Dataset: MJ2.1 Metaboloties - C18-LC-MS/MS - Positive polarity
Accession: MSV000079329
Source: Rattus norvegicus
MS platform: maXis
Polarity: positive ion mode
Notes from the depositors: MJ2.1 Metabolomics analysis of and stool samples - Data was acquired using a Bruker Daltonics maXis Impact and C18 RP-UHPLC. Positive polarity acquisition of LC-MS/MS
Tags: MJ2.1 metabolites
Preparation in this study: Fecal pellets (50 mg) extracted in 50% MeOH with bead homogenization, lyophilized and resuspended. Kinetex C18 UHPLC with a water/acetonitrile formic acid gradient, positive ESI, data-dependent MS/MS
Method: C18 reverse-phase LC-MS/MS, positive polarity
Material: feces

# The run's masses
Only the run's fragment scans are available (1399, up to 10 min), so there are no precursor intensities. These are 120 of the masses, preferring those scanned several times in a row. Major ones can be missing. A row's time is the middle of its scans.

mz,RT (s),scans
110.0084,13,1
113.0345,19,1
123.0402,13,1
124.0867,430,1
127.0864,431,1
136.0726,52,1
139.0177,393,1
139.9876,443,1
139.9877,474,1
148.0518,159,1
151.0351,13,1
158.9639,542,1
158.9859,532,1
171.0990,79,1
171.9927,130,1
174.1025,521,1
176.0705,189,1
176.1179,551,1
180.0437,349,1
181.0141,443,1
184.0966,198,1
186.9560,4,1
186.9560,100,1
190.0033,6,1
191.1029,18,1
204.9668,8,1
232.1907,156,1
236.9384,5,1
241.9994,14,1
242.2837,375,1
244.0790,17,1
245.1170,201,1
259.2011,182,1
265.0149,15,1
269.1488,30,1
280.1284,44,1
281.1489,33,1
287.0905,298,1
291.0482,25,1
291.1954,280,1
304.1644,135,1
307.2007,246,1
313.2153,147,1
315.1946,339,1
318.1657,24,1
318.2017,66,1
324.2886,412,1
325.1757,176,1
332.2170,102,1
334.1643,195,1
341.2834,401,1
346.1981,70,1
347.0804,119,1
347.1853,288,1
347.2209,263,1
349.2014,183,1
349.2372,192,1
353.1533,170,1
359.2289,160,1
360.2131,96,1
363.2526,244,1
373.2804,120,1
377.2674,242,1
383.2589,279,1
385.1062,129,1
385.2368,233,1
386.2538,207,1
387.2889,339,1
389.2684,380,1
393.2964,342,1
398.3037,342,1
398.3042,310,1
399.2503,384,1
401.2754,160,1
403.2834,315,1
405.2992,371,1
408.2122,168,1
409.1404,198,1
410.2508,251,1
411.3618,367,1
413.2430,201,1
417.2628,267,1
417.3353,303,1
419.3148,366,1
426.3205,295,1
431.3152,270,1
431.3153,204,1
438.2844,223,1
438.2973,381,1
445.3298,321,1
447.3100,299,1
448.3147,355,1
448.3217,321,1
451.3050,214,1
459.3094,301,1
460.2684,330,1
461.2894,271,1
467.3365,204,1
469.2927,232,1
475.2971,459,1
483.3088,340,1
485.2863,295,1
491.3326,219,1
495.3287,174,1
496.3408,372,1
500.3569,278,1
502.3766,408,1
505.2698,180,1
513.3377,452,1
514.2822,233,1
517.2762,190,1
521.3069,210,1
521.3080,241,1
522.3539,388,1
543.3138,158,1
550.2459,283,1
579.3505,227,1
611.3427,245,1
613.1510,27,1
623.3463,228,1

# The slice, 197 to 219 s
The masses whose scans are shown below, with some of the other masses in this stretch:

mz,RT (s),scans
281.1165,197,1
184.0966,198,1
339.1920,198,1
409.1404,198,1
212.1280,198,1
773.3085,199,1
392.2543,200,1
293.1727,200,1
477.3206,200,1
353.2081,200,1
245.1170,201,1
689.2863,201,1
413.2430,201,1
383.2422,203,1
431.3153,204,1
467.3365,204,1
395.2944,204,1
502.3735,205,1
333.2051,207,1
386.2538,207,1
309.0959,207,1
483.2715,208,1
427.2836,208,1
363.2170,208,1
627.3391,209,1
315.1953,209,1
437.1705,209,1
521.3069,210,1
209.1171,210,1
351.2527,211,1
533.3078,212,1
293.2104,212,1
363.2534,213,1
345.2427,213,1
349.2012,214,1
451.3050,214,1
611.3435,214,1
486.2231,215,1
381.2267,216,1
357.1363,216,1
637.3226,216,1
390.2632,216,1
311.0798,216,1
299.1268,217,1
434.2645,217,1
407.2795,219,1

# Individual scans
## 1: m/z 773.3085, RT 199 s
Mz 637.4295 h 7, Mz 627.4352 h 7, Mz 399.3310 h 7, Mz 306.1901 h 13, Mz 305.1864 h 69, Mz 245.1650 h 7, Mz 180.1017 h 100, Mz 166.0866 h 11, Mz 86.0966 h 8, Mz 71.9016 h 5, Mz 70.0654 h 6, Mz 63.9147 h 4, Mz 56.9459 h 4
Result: Small ions: 86.0966 C5H12N+, 70.0654 C4H8N+. No formula scored well. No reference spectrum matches.

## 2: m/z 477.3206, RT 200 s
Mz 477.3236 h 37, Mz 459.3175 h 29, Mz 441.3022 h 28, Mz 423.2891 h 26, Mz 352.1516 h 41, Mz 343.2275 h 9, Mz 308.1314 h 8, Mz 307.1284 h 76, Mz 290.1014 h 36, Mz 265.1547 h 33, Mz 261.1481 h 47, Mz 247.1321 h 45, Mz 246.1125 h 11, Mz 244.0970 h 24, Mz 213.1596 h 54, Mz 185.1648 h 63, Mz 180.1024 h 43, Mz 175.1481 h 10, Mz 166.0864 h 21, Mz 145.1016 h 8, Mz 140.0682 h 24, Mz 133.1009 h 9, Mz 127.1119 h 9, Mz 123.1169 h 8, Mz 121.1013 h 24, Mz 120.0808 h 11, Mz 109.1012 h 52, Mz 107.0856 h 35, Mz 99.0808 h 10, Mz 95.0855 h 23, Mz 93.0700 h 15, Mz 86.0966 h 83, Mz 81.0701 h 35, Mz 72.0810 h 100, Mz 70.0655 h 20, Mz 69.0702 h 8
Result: Neutral losses: 3 H2O to 423.2891. Small ions: 145.1016 C11H13+, 133.1009 C10H13+, 127.1119 C8H15O+, 123.1169 C9H15+, 121.1013 C9H13+, 120.0808 C8H10N+, 109.1012 C8H13+, 107.0856 C8H11+, 99.0808 C6H11O+, 95.0855 C7H11+, 93.0700 C7H9+, 86.0966 C5H12N+, 81.0701 C6H9+, 72.0810 C4H10N+, 70.0655 C4H8N+, 69.0702 C5H9+. Commonly read as 86.0966 (leucine or isoleucine immonium), 70.0655 (proline immonium), though other structures fit. No formula scored well. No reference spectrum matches.

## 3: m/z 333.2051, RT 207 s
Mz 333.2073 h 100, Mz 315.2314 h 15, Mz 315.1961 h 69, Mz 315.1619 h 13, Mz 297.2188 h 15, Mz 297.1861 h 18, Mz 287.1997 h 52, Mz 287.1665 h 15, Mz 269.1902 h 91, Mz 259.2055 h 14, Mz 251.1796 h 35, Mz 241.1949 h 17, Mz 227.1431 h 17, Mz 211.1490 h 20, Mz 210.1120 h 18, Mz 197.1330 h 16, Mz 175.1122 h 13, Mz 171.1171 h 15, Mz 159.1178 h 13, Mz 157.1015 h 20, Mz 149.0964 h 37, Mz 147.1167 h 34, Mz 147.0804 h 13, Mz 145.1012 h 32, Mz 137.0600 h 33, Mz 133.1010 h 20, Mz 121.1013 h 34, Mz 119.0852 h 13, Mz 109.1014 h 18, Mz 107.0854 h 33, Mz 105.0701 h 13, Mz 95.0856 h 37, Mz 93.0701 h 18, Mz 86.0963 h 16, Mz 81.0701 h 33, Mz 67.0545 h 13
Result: Precursor ion composition C20H29O4+; no structure assigned.
Fragment ions:
  m/z 333.2073 C20H29O4+ precursor
  m/z 315.1961 C20H27O3+ (loss of H2O)
  m/z 297.1861 C20H25O2+ (loss of 2 H2O)
  m/z 287.1997 C19H27O2+ (loss of CH2O2)
  m/z 269.1902 C19H25O+ (loss of CH2O2 + H2O)
  m/z 259.2055 C18H27O+ (loss of C2H2O3)
  m/z 251.1796 C19H23+
  m/z 241.1949 C18H25+ (loss of C2H4O4)
  m/z 227.1431 C16H19O+
  m/z 211.1490 C16H19+
  m/z 197.1330 C15H17+
  m/z 175.1122 C12H15O+
  m/z 171.1171 C13H15+
  m/z 157.1015 C12H13+
  m/z 149.0964 C10H13O+
  m/z 147.1167 C11H15+
  m/z 147.0804 C10H11O+
  m/z 145.1012 C11H13+
  m/z 137.0600 C8H9O2+
  m/z 133.1010 C10H13+
  m/z 121.1013 C9H13+
  m/z 119.0852 C9H11+
  m/z 109.1014 C8H13+
  m/z 107.0854 C8H11+
  m/z 105.0701 C8H9+
  m/z 95.0856 C7H11+
  m/z 93.0701 C7H9+
  m/z 81.0701 C6H9+
  m/z 67.0545 C5H7+

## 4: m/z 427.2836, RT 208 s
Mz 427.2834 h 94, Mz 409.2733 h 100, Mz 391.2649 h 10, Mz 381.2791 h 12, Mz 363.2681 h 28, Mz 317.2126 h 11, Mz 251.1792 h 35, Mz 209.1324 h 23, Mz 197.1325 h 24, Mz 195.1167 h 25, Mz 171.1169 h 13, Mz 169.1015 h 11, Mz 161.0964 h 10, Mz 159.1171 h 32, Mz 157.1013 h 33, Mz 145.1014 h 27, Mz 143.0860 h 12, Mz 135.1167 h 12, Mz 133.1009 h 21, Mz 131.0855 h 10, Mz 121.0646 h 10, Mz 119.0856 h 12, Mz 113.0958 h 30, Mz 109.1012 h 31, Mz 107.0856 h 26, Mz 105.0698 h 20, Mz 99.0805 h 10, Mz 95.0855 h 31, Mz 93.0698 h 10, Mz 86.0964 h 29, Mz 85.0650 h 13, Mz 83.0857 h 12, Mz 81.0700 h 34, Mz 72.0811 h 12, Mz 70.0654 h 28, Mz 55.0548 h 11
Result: The ion is best explained as C27H39O4+.
Fragment ions:
  m/z 427.2834 C27H39O4+ precursor
  m/z 409.2733 C27H37O3+ (loss of H2O)
  m/z 391.2649 C27H35O2+ (loss of 2 H2O)
  m/z 381.2791 C26H37O2+ (loss of CH2O2)
  m/z 363.2681 C26H35O+ (loss of CH2O2 + H2O)
  m/z 317.2126 C20H29O3+
  m/z 251.1792 C19H23+
  m/z 209.1324 C16H17+
  m/z 197.1325 C15H17+
  m/z 195.1167 C15H15+
  m/z 171.1169 C13H15+
  m/z 169.1015 C13H13+
  m/z 161.0964 C11H13O+
  m/z 159.1171 C12H15+
  m/z 157.1013 C12H13+
  m/z 145.1014 C11H13+
  m/z 143.0860 C11H11+
  m/z 135.1167 C10H15+
  m/z 133.1009 C10H13+
  m/z 131.0855 C10H11+
  m/z 121.0646 C8H9O+
  m/z 119.0856 C9H11+
  m/z 113.0958 C7H13O+
  m/z 109.1012 C8H13+
  m/z 107.0856 C8H11+
  m/z 105.0698 C8H9+
  m/z 99.0805 C6H11O+
  m/z 95.0855 C7H11+
  m/z 93.0698 C7H9+
  m/z 85.0650 C5H9O+
  m/z 83.0857 C6H11+
  m/z 81.0700 C6H9+
  m/z 55.0548 C4H7+

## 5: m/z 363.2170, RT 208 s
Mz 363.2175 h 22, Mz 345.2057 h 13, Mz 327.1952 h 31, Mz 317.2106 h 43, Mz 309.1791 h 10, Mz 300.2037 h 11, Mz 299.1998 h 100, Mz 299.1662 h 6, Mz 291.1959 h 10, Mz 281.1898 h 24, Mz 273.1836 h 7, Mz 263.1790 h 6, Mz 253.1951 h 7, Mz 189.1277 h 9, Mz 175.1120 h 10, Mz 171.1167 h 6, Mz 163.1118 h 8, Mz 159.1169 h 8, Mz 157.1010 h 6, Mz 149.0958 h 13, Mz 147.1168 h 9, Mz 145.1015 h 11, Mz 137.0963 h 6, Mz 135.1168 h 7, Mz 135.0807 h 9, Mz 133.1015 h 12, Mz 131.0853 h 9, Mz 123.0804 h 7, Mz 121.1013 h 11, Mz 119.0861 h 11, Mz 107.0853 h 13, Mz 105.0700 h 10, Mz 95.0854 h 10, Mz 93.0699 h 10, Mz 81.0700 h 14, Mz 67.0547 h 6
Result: Ion C21H31O5+, likely [M+H]+ of C21H30O5; structure open. (p = 0.77).
Fragment ions:
  m/z 363.2175 C21H31O5+ precursor
  m/z 345.2057 C21H29O4+ (loss of H2O)
  m/z 327.1952 C21H27O3+ (loss of 2 H2O)
  m/z 317.2106 C20H29O3+ (loss of CH2O2)
  m/z 299.1998 C20H27O2+ (loss of CH2O2 + H2O)
  m/z 291.1959 C18H27O3+ (loss of C3H4O2)
  m/z 281.1898 C20H25O+
  m/z 273.1836 C18H25O2+ (loss of C3H6O3)
  m/z 263.1790 C20H23+
  m/z 253.1951 C19H25+
  m/z 189.1277 C13H17O+
  m/z 175.1120 C12H15O+
  m/z 171.1167 C13H15+
  m/z 163.1118 C11H15O+
  m/z 159.1169 C12H15+
  m/z 157.1010 C12H13+
  m/z 149.0958 C10H13O+
  m/z 147.1168 C11H15+
  m/z 145.1015 C11H13+
  m/z 137.0963 C9H13O+
  m/z 135.1168 C10H15+
  m/z 135.0807 C9H11O+
  m/z 133.1015 C10H13+
  m/z 131.0853 C10H11+
  m/z 123.0804 C8H11O+
  m/z 121.1013 C9H13+
  m/z 119.0861 C9H11+
  m/z 107.0853 C8H11+
  m/z 105.0700 C8H9+
  m/z 95.0854 C7H11+
  m/z 93.0699 C7H9+
  m/z 81.0700 C6H9+
  m/z 67.0547 C5H7+

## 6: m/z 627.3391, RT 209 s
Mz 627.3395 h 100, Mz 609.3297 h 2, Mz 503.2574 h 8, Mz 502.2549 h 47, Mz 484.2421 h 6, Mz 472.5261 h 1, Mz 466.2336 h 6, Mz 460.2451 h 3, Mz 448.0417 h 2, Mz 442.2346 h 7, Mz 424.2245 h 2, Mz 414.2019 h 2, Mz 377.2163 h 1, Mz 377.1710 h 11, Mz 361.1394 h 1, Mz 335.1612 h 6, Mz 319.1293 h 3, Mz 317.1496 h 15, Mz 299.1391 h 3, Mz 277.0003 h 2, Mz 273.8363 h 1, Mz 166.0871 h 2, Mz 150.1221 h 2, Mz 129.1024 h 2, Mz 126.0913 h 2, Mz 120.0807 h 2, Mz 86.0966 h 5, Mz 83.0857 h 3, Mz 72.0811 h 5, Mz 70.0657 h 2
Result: Ion C33H47N4O8+, likely [M+H]+ of C33H46N4O8; structure open. (p = 0.91). Likely class: Tetrapyrroles and derivatives.
Fragment ions:
  m/z 627.3395 C33H47N4O8+ precursor
  m/z 609.3297 C33H45N4O7+ (loss of H2O)
  m/z 502.2549 C26H36N3O7+
  m/z 484.2421 C26H34N3O6+
  m/z 466.2336 C26H32N3O5+
  m/z 460.2451 C24H34N3O6+
  m/z 442.2346 C24H32N3O5+
  m/z 414.2019 C22H28N3O5+
  m/z 377.1710 C19H25N2O6+
  m/z 335.1612 C17H23N2O5+
  m/z 319.1293 C16H19N2O5+
  m/z 317.1496 C17H21N2O4+
  m/z 299.1391 C17H19N2O3+
  m/z 129.1024 C6H13N2O+
  m/z 120.0807 C8H10N+
  m/z 86.0966 C5H12N+
  m/z 83.0857 C6H11+
  m/z 72.0811 C4H10N+
  m/z 70.0657 C4H8N+

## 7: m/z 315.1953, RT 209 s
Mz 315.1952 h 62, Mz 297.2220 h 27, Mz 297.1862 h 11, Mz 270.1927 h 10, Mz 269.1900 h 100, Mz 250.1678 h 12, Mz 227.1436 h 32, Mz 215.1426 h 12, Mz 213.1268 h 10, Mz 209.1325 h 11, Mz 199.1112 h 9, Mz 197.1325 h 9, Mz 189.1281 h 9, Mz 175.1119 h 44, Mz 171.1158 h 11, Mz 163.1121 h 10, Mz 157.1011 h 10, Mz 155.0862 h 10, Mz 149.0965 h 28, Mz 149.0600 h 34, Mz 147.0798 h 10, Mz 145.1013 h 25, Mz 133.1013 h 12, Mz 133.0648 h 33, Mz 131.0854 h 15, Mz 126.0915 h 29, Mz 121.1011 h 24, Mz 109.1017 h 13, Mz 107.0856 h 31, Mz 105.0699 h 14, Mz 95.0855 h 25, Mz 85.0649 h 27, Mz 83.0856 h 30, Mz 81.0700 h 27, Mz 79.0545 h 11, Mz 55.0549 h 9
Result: The ion is C20H27O3+. (p = 0.99).
Fragment ions:
  m/z 315.1952 C20H27O3+ precursor
  m/z 297.1862 C20H25O2+ (loss of H2O)
  m/z 269.1900 C19H25O+ (loss of CH2O2)
  m/z 227.1436 C16H19O+ (loss of C4H8O2)
  m/z 215.1426 C15H19O+
  m/z 213.1268 C15H17O+
  m/z 209.1325 C16H17+
  m/z 199.1112 C14H15O+
  m/z 197.1325 C15H17+
  m/z 189.1281 C13H17O+
  m/z 175.1119 C12H15O+
  m/z 171.1158 C13H15+
  m/z 163.1121 C11H15O+
  m/z 157.1011 C12H13+
  m/z 155.0862 C12H11+
  m/z 149.0965 C10H13O+
  m/z 149.0600 C9H9O2+
  m/z 147.0798 C10H11O+
  m/z 145.1013 C11H13+
  m/z 133.1013 C10H13+
  m/z 133.0648 C9H9O+
  m/z 131.0854 C10H11+
  m/z 121.1011 C9H13+
  m/z 109.1017 C8H13+
  m/z 107.0856 C8H11+
  m/z 105.0699 C8H9+
  m/z 95.0855 C7H11+
  m/z 85.0649 C5H9O+
  m/z 83.0856 C6H11+
  m/z 81.0700 C6H9+
  m/z 79.0545 C6H7+
  m/z 55.0549 C4H7+

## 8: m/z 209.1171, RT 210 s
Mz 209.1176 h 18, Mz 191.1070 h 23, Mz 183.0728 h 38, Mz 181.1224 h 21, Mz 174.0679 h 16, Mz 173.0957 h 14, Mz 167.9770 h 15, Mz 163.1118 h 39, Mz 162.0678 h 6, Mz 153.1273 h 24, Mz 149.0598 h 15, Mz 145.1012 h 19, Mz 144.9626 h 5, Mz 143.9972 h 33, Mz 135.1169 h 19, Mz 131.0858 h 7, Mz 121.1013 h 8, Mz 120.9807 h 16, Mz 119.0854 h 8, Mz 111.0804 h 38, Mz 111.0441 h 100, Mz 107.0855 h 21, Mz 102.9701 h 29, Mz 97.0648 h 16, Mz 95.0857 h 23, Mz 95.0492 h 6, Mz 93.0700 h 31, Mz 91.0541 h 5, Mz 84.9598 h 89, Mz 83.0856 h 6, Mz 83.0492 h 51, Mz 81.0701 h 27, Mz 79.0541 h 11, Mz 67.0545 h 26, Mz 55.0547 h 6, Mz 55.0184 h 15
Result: The ion is C12H17O3+. (p = 1.00).
Fragment ions:
  m/z 209.1176 C12H17O3+ precursor
  m/z 191.1070 C12H15O2+ (loss of H2O)
  m/z 181.1224 C11H17O2+ (loss of CO)
  m/z 173.0957 C12H13O+ (loss of 2 H2O)
  m/z 163.1118 C11H15O+ (loss of CH2O2)
  m/z 153.1273 C10H17O+ (loss of C2O2)
  m/z 149.0598 C9H9O2+ (loss of C3H8O)
  m/z 145.1012 C11H13+ (loss of CH2O2 + H2O)
  m/z 135.1169 C10H15+ (loss of C2H2O3)
  m/z 131.0858 C10H11+ (loss of C2H6O3)
  m/z 121.1013 C9H13+ (loss of C3H4O3)
  m/z 119.0854 C9H11+ (loss of C3H6O3)
  m/z 111.0804 C7H11O+ (loss of C5H6O2)
  m/z 111.0441 C6H7O2+ (loss of C6H10O)
  m/z 107.0855 C8H11+
  m/z 97.0648 C6H9O+
  m/z 95.0857 C7H11+
  m/z 95.0492 C6H7O+
  m/z 93.0700 C7H9+
  m/z 91.0541 C7H7+
  m/z 83.0856 C6H11+
  m/z 83.0492 C5H7O+
  m/z 81.0701 C6H9+
  m/z 79.0541 C6H7+
  m/z 67.0545 C5H7+
  m/z 55.0547 C4H7+
  m/z 55.0184 C3H3O+

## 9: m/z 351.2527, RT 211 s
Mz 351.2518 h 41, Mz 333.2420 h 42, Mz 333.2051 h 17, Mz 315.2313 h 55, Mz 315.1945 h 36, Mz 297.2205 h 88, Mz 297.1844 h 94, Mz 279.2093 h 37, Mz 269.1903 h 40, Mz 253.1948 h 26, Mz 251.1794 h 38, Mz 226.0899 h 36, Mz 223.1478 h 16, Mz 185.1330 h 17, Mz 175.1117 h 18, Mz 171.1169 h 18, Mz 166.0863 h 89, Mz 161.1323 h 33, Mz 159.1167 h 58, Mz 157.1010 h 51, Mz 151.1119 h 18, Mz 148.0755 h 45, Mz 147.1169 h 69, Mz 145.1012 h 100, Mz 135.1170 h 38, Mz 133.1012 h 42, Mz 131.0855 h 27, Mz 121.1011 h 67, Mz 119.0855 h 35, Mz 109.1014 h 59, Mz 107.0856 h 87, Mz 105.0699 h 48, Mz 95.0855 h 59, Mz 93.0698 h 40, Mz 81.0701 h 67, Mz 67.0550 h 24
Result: Ion C21H35O4+, likely [M+H]+ of C21H34O4; structure open. (p = 0.90).
Possible structures for C21H34O4 [M+H]+ (probability):
  3alpha,20alpha,21-Trihydroxy-5beta-pregnane-11-one, CC12CC(=O)C3C(CCC4CC(O)CCC43C)C1CCC2C(O)CO (30%)
  Pregnanetriolone, CC(O)C1(O)CCC2C3CCC4CC(O)CCC4(C)C3C(=O)CC21C (7%)
  not listed (63%)
Fragment ions:
  m/z 351.2518 C21H35O4+ precursor
  m/z 333.2420 C21H33O3+ (loss of H2O)
  m/z 315.2313 C21H31O2+ (loss of 2 H2O)
  m/z 297.2205 C21H29O+ (loss of 3 H2O)
  m/z 279.2093 C21H27+
  m/z 269.1903 C19H25O+
  m/z 253.1948 C19H25+
  m/z 251.1794 C19H23+
  m/z 185.1330 C14H17+
  m/z 175.1117 C12H15O+
  m/z 171.1169 C13H15+
  m/z 161.1323 C12H17+
  m/z 159.1167 C12H15+
  m/z 157.1010 C12H13+
  m/z 151.1119 C10H15O+
  m/z 147.1169 C11H15+
  m/z 145.1012 C11H13+
  m/z 135.1170 C10H15+
  m/z 133.1012 C10H13+
  m/z 131.0855 C10H11+
  m/z 121.1011 C9H13+
  m/z 119.0855 C9H11+
  m/z 109.1014 C8H13+
  m/z 107.0856 C8H11+
  m/z 105.0699 C8H9+
  m/z 95.0855 C7H11+
  m/z 93.0698 C7H9+
  m/z 81.0701 C6H9+
  m/z 67.0550 C5H7+

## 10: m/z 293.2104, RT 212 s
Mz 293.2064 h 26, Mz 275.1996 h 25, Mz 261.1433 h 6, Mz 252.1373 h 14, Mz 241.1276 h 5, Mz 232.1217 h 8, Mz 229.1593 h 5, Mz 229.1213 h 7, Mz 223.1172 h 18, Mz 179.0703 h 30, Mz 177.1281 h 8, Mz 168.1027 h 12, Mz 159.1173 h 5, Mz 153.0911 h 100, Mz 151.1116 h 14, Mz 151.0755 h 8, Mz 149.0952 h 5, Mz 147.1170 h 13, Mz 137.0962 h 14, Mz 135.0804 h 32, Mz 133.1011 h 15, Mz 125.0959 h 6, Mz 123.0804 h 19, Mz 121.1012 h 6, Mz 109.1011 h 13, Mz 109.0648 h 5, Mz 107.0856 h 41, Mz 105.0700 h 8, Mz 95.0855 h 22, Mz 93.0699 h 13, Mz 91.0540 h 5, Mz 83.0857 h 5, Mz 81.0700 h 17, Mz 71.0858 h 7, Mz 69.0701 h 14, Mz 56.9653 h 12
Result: The ion is C18H29O3+. (p = 0.99).
Fragment ions:
  m/z 275.1996 C18H27O2+ (loss of H2O)
  m/z 229.1593 C16H21O+
  m/z 179.0703 C10H11O3+
  m/z 177.1281 C12H17O+
  m/z 159.1173 C12H15+
  m/z 153.0911 C9H13O2+
  m/z 151.1116 C10H15O+
  m/z 151.0755 C9H11O2+
  m/z 149.0952 C10H13O+
  m/z 147.1170 C11H15+
  m/z 137.0962 C9H13O+
  m/z 135.0804 C9H11O+
  m/z 133.1011 C10H13+
  m/z 125.0959 C8H13O+
  m/z 123.0804 C8H11O+
  m/z 121.1012 C9H13+
  m/z 109.1011 C8H13+
  m/z 109.0648 C7H9O+
  m/z 107.0856 C8H11+
  m/z 105.0700 C8H9+
  m/z 95.0855 C7H11+
  m/z 93.0699 C7H9+
  m/z 91.0540 C7H7+
  m/z 83.0857 C6H11+
  m/z 81.0700 C6H9+
  m/z 71.0858 C5H11+
  m/z 69.0701 C5H9+

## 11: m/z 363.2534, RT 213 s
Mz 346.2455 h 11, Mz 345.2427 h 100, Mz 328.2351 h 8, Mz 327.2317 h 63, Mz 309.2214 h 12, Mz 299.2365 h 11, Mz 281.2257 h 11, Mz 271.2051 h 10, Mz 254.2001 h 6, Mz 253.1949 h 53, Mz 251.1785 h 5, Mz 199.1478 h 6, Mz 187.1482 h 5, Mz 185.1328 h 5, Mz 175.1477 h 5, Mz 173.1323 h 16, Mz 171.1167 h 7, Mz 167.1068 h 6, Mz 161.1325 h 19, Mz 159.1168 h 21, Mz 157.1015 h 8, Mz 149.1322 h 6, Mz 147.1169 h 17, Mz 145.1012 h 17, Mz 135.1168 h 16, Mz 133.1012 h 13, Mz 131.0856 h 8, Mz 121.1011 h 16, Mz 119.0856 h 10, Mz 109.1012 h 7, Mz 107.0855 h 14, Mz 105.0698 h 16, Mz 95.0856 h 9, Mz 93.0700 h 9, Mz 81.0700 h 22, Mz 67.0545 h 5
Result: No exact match. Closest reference: Digitoxigenin, CC12CCC(O)CC1CCC1C2CCC2(C)C(C3=CC(=O)OC3)CCC12O ([M+H]+ 375.2530), shifted by -12.0000 (-C). (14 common, 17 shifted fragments) So [M+H]+ of C22H34O4. Treat the relationship as a lead only.
Fragment ions:
  m/z 345.2427 C22H33O3+ (loss of H2O)
  m/z 327.2317 C22H31O2+ (loss of 2 H2O)
  m/z 309.2214 C22H29O+ (loss of 3 H2O)
  m/z 281.2257 C21H29+
  m/z 199.1478 C15H19+
  m/z 187.1482 C14H19+
  m/z 185.1328 C14H17+
  m/z 175.1477 C13H19+
  m/z 173.1323 C13H17+
  m/z 171.1167 C13H15+
  m/z 161.1325 C12H17+
  m/z 159.1168 C12H15+
  m/z 157.1015 C12H13+
  m/z 149.1322 C11H17+
  m/z 147.1169 C11H15+
  m/z 145.1012 C11H13+
  m/z 135.1168 C10H15+
  m/z 133.1012 C10H13+
  m/z 131.0856 C10H11+
  m/z 121.1011 C9H13+
  m/z 119.0856 C9H11+
  m/z 109.1012 C8H13+
  m/z 107.0855 C8H11+
  m/z 105.0698 C8H9+
  m/z 95.0856 C7H11+
  m/z 93.0700 C7H9+
  m/z 81.0700 C6H9+
  m/z 67.0545 C5H7+

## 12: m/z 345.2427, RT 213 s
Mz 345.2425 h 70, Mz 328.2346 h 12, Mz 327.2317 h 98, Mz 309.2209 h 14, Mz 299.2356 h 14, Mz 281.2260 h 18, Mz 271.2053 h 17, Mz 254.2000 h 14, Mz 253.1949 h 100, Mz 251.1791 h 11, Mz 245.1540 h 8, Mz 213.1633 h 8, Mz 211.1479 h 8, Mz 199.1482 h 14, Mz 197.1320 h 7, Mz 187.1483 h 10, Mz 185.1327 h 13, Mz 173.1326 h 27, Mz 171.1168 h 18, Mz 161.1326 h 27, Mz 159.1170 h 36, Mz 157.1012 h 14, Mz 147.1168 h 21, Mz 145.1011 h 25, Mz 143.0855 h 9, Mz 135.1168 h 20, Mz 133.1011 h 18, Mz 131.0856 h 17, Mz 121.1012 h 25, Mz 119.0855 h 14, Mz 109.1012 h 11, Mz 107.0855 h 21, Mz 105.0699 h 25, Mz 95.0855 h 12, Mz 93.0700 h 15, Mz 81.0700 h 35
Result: Appears at about the same time as scan 11, and together they fit one molecule, C22H34O4, as [M+H]+ there and [M+H-H2O]+ here. So this ion is probably C22H33O3+.
Fragment ions:
  m/z 345.2425 C22H33O3+ precursor
  m/z 327.2317 C22H31O2+ (loss of H2O)
  m/z 309.2209 C22H29O+ (loss of 2 H2O)
  m/z 299.2356 C21H31O+ (loss of CH2O2)
  m/z 271.2053 C19H27O+ (loss of C3H6O2)
  m/z 253.1949 C19H25+ (loss of C3H8O3)
  m/z 245.1540 C16H21O2+
  m/z 213.1633 C16H21+
  m/z 211.1479 C16H19+
  m/z 197.1320 C15H17+
  m/z 187.1483 C14H19+
  m/z 185.1327 C14H17+
  m/z 173.1326 C13H17+
  m/z 171.1168 C13H15+
  m/z 161.1326 C12H17+
  m/z 159.1170 C12H15+
  m/z 157.1012 C12H13+
  m/z 147.1168 C11H15+
  m/z 145.1011 C11H13+
  m/z 135.1168 C10H15+
  m/z 133.1011 C10H13+
  m/z 131.0856 C10H11+
  m/z 121.1012 C9H13+
  m/z 119.0855 C9H11+
  m/z 109.1012 C8H13+
  m/z 107.0855 C8H11+
  m/z 105.0699 C8H9+
  m/z 95.0855 C7H11+
  m/z 93.0700 C7H9+
  m/z 81.0700 C6H9+

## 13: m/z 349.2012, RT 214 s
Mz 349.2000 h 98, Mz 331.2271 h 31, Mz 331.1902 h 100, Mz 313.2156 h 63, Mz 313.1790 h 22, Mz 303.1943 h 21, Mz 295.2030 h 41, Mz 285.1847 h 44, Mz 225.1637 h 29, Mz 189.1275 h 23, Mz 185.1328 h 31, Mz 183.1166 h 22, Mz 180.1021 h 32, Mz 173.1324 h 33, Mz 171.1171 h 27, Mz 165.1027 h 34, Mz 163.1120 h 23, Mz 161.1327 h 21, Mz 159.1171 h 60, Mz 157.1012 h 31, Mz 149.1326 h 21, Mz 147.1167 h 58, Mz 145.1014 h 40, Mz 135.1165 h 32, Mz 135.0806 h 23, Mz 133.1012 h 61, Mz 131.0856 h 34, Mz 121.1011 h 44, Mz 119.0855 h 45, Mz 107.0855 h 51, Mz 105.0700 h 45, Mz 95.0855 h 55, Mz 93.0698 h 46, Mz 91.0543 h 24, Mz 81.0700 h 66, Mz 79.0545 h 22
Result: The ion is C20H29O5+. (p = 1.00).
Fragment ions:
  m/z 349.2000 C20H29O5+ precursor
  m/z 331.1902 C20H27O4+ (loss of H2O)
  m/z 313.1790 C20H25O3+ (loss of 2 H2O)
  m/z 303.1943 C19H27O3+ (loss of CH2O2)
  m/z 285.1847 C19H25O2+ (loss of CH2O2 + H2O)
  m/z 225.1637 C17H21+
  m/z 189.1275 C13H17O+
  m/z 185.1328 C14H17+
  m/z 183.1166 C14H15+
  m/z 173.1324 C13H17+
  m/z 171.1171 C13H15+
  m/z 163.1120 C11H15O+
  m/z 161.1327 C12H17+
  m/z 159.1171 C12H15+
  m/z 157.1012 C12H13+
  m/z 149.1326 C11H17+
  m/z 147.1167 C11H15+
  m/z 145.1014 C11H13+
  m/z 135.1165 C10H15+
  m/z 135.0806 C9H11O+
  m/z 133.1012 C10H13+
  m/z 131.0856 C10H11+
  m/z 121.1011 C9H13+
  m/z 119.0855 C9H11+
  m/z 107.0855 C8H11+
  m/z 105.0700 C8H9+
  m/z 95.0855 C7H11+
  m/z 93.0698 C7H9+
  m/z 91.0543 C7H7+
  m/z 81.0700 C6H9+
  m/z 79.0545 C6H7+

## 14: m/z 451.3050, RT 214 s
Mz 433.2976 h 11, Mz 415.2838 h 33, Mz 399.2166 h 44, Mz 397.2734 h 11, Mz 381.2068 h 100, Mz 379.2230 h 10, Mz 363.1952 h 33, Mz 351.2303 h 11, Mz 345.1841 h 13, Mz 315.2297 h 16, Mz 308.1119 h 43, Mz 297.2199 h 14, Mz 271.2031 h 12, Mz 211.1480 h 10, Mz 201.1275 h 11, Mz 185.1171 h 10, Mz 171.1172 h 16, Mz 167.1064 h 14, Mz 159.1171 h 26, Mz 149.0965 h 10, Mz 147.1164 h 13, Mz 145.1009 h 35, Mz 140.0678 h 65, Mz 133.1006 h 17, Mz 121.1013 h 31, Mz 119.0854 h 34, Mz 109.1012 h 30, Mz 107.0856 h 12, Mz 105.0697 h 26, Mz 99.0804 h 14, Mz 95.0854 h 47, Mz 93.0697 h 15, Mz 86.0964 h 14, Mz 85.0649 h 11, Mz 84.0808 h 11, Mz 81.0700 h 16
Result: Neutral losses: 2 H2O to 415.2838, 3 H2O to 397.2734. Small ions: 171.1172 C13H15+, 159.1171 C12H15+, 149.0965 C10H13O+, 147.1164 C11H15+, 145.1009 C11H13+, 133.1006 C10H13+, 121.1013 C9H13+, 119.0854 C9H11+, 109.1012 C8H13+, 107.0856 C8H11+, 105.0697 C8H9+, 99.0804 C6H11O+, 95.0854 C7H11+, 93.0697 C7H9+, 86.0964 C5H12N+, 85.0649 C5H9O+, 84.0808 C5H10N+, 81.0700 C6H9+. No formula scored well. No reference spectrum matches.

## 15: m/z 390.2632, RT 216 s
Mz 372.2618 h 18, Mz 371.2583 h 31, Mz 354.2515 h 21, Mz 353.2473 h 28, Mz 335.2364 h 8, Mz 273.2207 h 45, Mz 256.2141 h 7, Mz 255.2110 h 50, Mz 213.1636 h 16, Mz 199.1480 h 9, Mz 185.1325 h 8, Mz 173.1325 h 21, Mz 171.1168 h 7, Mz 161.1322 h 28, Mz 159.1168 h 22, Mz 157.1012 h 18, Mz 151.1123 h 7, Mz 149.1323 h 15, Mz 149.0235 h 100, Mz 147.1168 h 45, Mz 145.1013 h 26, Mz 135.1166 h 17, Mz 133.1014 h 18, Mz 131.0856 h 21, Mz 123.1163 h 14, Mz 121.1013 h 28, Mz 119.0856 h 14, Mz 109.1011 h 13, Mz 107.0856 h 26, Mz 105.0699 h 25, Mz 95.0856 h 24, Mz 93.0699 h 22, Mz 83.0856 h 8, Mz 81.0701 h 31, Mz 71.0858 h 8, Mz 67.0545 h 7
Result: The ion is C23H36NO4+. (p = 0.99).
Fragment ions:
  m/z 273.2207 C19H29O+
  m/z 255.2110 C19H27+
  m/z 213.1636 C16H21+
  m/z 199.1480 C15H19+
  m/z 185.1325 C14H17+
  m/z 173.1325 C13H17+
  m/z 171.1168 C13H15+
  m/z 161.1322 C12H17+
  m/z 159.1168 C12H15+
  m/z 157.1012 C12H13+
  m/z 151.1123 C10H15O+
  m/z 149.1323 C11H17+
  m/z 149.0235 C8H5O3+
  m/z 147.1168 C11H15+
  m/z 145.1013 C11H13+
  m/z 135.1166 C10H15+
  m/z 133.1014 C10H13+
  m/z 131.0856 C10H11+
  m/z 123.1163 C9H15+
  m/z 121.1013 C9H13+
  m/z 119.0856 C9H11+
  m/z 109.1011 C8H13+
  m/z 107.0856 C8H11+
  m/z 105.0699 C8H9+
  m/z 95.0856 C7H11+
  m/z 93.0699 C7H9+
  m/z 83.0856 C6H11+
  m/z 81.0701 C6H9+
  m/z 71.0858 C5H11+
  m/z 67.0545 C5H7+

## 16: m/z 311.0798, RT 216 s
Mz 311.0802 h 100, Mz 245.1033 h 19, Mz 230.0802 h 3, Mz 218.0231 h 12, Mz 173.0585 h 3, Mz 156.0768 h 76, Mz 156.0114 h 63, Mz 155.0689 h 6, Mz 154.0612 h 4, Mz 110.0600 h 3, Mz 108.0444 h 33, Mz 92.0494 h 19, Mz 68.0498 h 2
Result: Sulfadimethoxine, C12H14N4O4S, [M+H]+, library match (level 2). SMILES COc1cc(NS(=O)(=O)c2ccc(N)cc2)nc(OC)n1 Alternative with the same formula: Sulfadoxine (COc1ncnc(NS(=O)(=O)c2ccc(N)cc2)c1OC).
Fragment ions:
  m/z 311.0802 C12H15N4O4S+ precursor
  m/z 245.1033 C12H13N4O2+ (loss of H2O2S)
  m/z 218.0231 C6H8N3O4S+ (loss of C6H7N)
  m/z 156.0768 C6H10N3O2+
  m/z 156.0114 C6H6NO2S+
  m/z 154.0612 C6H8N3O2+
  m/z 110.0600 C6H8NO+
  m/z 108.0444 C6H6NO+
  m/z 92.0494 C6H6N+

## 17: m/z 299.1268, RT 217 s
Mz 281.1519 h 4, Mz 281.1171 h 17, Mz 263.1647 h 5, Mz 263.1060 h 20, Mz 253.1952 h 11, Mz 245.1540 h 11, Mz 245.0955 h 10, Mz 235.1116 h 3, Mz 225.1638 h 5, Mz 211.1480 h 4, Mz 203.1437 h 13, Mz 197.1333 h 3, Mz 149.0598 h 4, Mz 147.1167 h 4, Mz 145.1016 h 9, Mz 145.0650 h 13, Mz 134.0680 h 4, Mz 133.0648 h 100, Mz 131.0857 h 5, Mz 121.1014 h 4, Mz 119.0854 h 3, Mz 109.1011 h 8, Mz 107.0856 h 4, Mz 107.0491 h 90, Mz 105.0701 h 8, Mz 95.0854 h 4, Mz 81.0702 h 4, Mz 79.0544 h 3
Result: [M+H]+ of C18H18O4. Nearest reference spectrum Enterolactone, O=C1OCC(Cc2cccc(O)c2)C1Cc1cccc(O)c1; the fit is partial, so an isomer is as likely. Class: Lignans, neolignans and related compounds > Furanoid lignans.
Fragment ions:
  m/z 281.1171 C18H17O3+ (loss of H2O)
  m/z 263.1060 C18H15O2+ (loss of 2 H2O)
  m/z 245.0955 C18H13O+ (loss of 3 H2O)
  m/z 235.1116 C17H15O+ (loss of CH2O2 + H2O)
  m/z 149.0598 C9H9O2+
  m/z 145.0650 C10H9O+
  m/z 133.0648 C9H9O+
  m/z 107.0491 C7H7O+
  m/z 105.0701 C8H9+
  m/z 79.0544 C6H7+

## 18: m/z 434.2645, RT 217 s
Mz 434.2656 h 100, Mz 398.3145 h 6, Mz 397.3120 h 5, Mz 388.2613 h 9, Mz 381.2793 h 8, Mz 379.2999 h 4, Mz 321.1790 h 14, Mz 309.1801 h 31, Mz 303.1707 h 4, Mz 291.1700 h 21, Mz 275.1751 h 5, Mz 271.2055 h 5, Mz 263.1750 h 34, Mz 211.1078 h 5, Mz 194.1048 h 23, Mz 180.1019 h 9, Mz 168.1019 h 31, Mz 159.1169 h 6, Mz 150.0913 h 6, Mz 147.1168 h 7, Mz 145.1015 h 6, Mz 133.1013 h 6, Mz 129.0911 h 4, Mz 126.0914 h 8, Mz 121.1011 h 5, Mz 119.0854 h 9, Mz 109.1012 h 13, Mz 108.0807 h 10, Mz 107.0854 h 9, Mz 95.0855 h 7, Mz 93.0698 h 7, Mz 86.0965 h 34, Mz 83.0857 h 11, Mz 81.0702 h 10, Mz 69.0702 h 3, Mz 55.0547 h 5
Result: The ion is C23H36N3O5+. (p = 0.93).
Fragment ions:
  m/z 434.2656 C23H36N3O5+ precursor
  m/z 388.2613 C22H34N3O3+ (loss of CH2O2)
  m/z 309.1801 C16H25N2O4+
  m/z 303.1707 C17H23N2O3+
  m/z 291.1700 C16H23N2O3+
  m/z 275.1751 C16H23N2O2+
  m/z 271.2055 C19H27O+
  m/z 263.1750 C15H23N2O2+
  m/z 211.1078 C10H15N2O3+
  m/z 194.1048 C10H14N2O2+•
  m/z 180.1019 C10H14NO2+
  m/z 168.1019 C9H14NO2+
  m/z 159.1169 C12H15+
  m/z 150.0913 C9H12NO+
  m/z 147.1168 C11H15+
  m/z 145.1015 C11H13+
  m/z 133.1013 C10H13+
  m/z 129.0911 C7H13O2+
  m/z 126.0914 C7H12NO+
  m/z 121.1011 C9H13+
  m/z 119.0854 C9H11+
  m/z 109.1012 C8H13+
  m/z 108.0807 C7H10N+
  m/z 107.0854 C8H11+
  m/z 95.0855 C7H11+
  m/z 93.0698 C7H9+
  m/z 86.0965 C5H12N+
  m/z 83.0857 C6H11+
  m/z 81.0702 C6H9+
  m/z 69.0702 C5H9+
  m/z 55.0547 C4H7+

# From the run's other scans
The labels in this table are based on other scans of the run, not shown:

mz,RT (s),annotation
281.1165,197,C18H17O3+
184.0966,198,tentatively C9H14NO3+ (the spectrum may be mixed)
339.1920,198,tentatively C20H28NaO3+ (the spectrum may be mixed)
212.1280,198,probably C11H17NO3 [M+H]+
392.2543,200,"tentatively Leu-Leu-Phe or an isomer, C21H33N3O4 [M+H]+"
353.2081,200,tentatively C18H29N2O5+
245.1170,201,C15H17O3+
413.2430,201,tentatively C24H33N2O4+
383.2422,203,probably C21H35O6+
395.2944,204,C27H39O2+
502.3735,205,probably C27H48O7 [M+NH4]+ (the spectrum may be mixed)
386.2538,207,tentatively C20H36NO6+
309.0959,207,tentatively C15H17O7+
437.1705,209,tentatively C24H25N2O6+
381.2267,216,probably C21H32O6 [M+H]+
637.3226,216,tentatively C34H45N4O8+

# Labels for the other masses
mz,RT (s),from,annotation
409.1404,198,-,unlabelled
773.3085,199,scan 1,unlabelled
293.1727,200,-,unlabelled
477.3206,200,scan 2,unlabelled
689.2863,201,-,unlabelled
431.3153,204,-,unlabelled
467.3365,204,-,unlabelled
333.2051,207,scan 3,C20H29O4+
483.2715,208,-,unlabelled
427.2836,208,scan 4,C27H39O4+
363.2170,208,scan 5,probably C21H30O5 [M+H]+
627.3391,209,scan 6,probably C33H46N4O8 [M+H]+
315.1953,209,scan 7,C20H27O3+
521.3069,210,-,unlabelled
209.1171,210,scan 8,C12H17O3+
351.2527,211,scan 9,probably C21H34O4 [M+H]+
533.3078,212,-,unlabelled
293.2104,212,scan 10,C18H29O3+
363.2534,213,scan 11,probably C22H34O4 [M+H]+
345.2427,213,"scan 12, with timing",probably [M+H-H2O]+ of the molecule that gives 363.2534 (C22H34O4)
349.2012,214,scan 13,C20H29O5+
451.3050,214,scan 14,unlabelled
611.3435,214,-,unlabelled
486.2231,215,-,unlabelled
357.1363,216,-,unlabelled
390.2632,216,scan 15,C23H36NO4+
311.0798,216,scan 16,"putatively Sulfadimethoxine or an isomer, C12H14N4O4S [M+H]+, often an added standard"
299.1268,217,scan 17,"tentatively Enterolactone or an isomer, C18H18O4 [M+H]+"
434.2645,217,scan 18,C23H36N3O5+
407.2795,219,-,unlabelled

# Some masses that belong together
- At 213 s, 2 masses probably come from one molecule, C22H34O4: 363.2534 [M+H]+ and 345.2427 [M+H-H2O]+.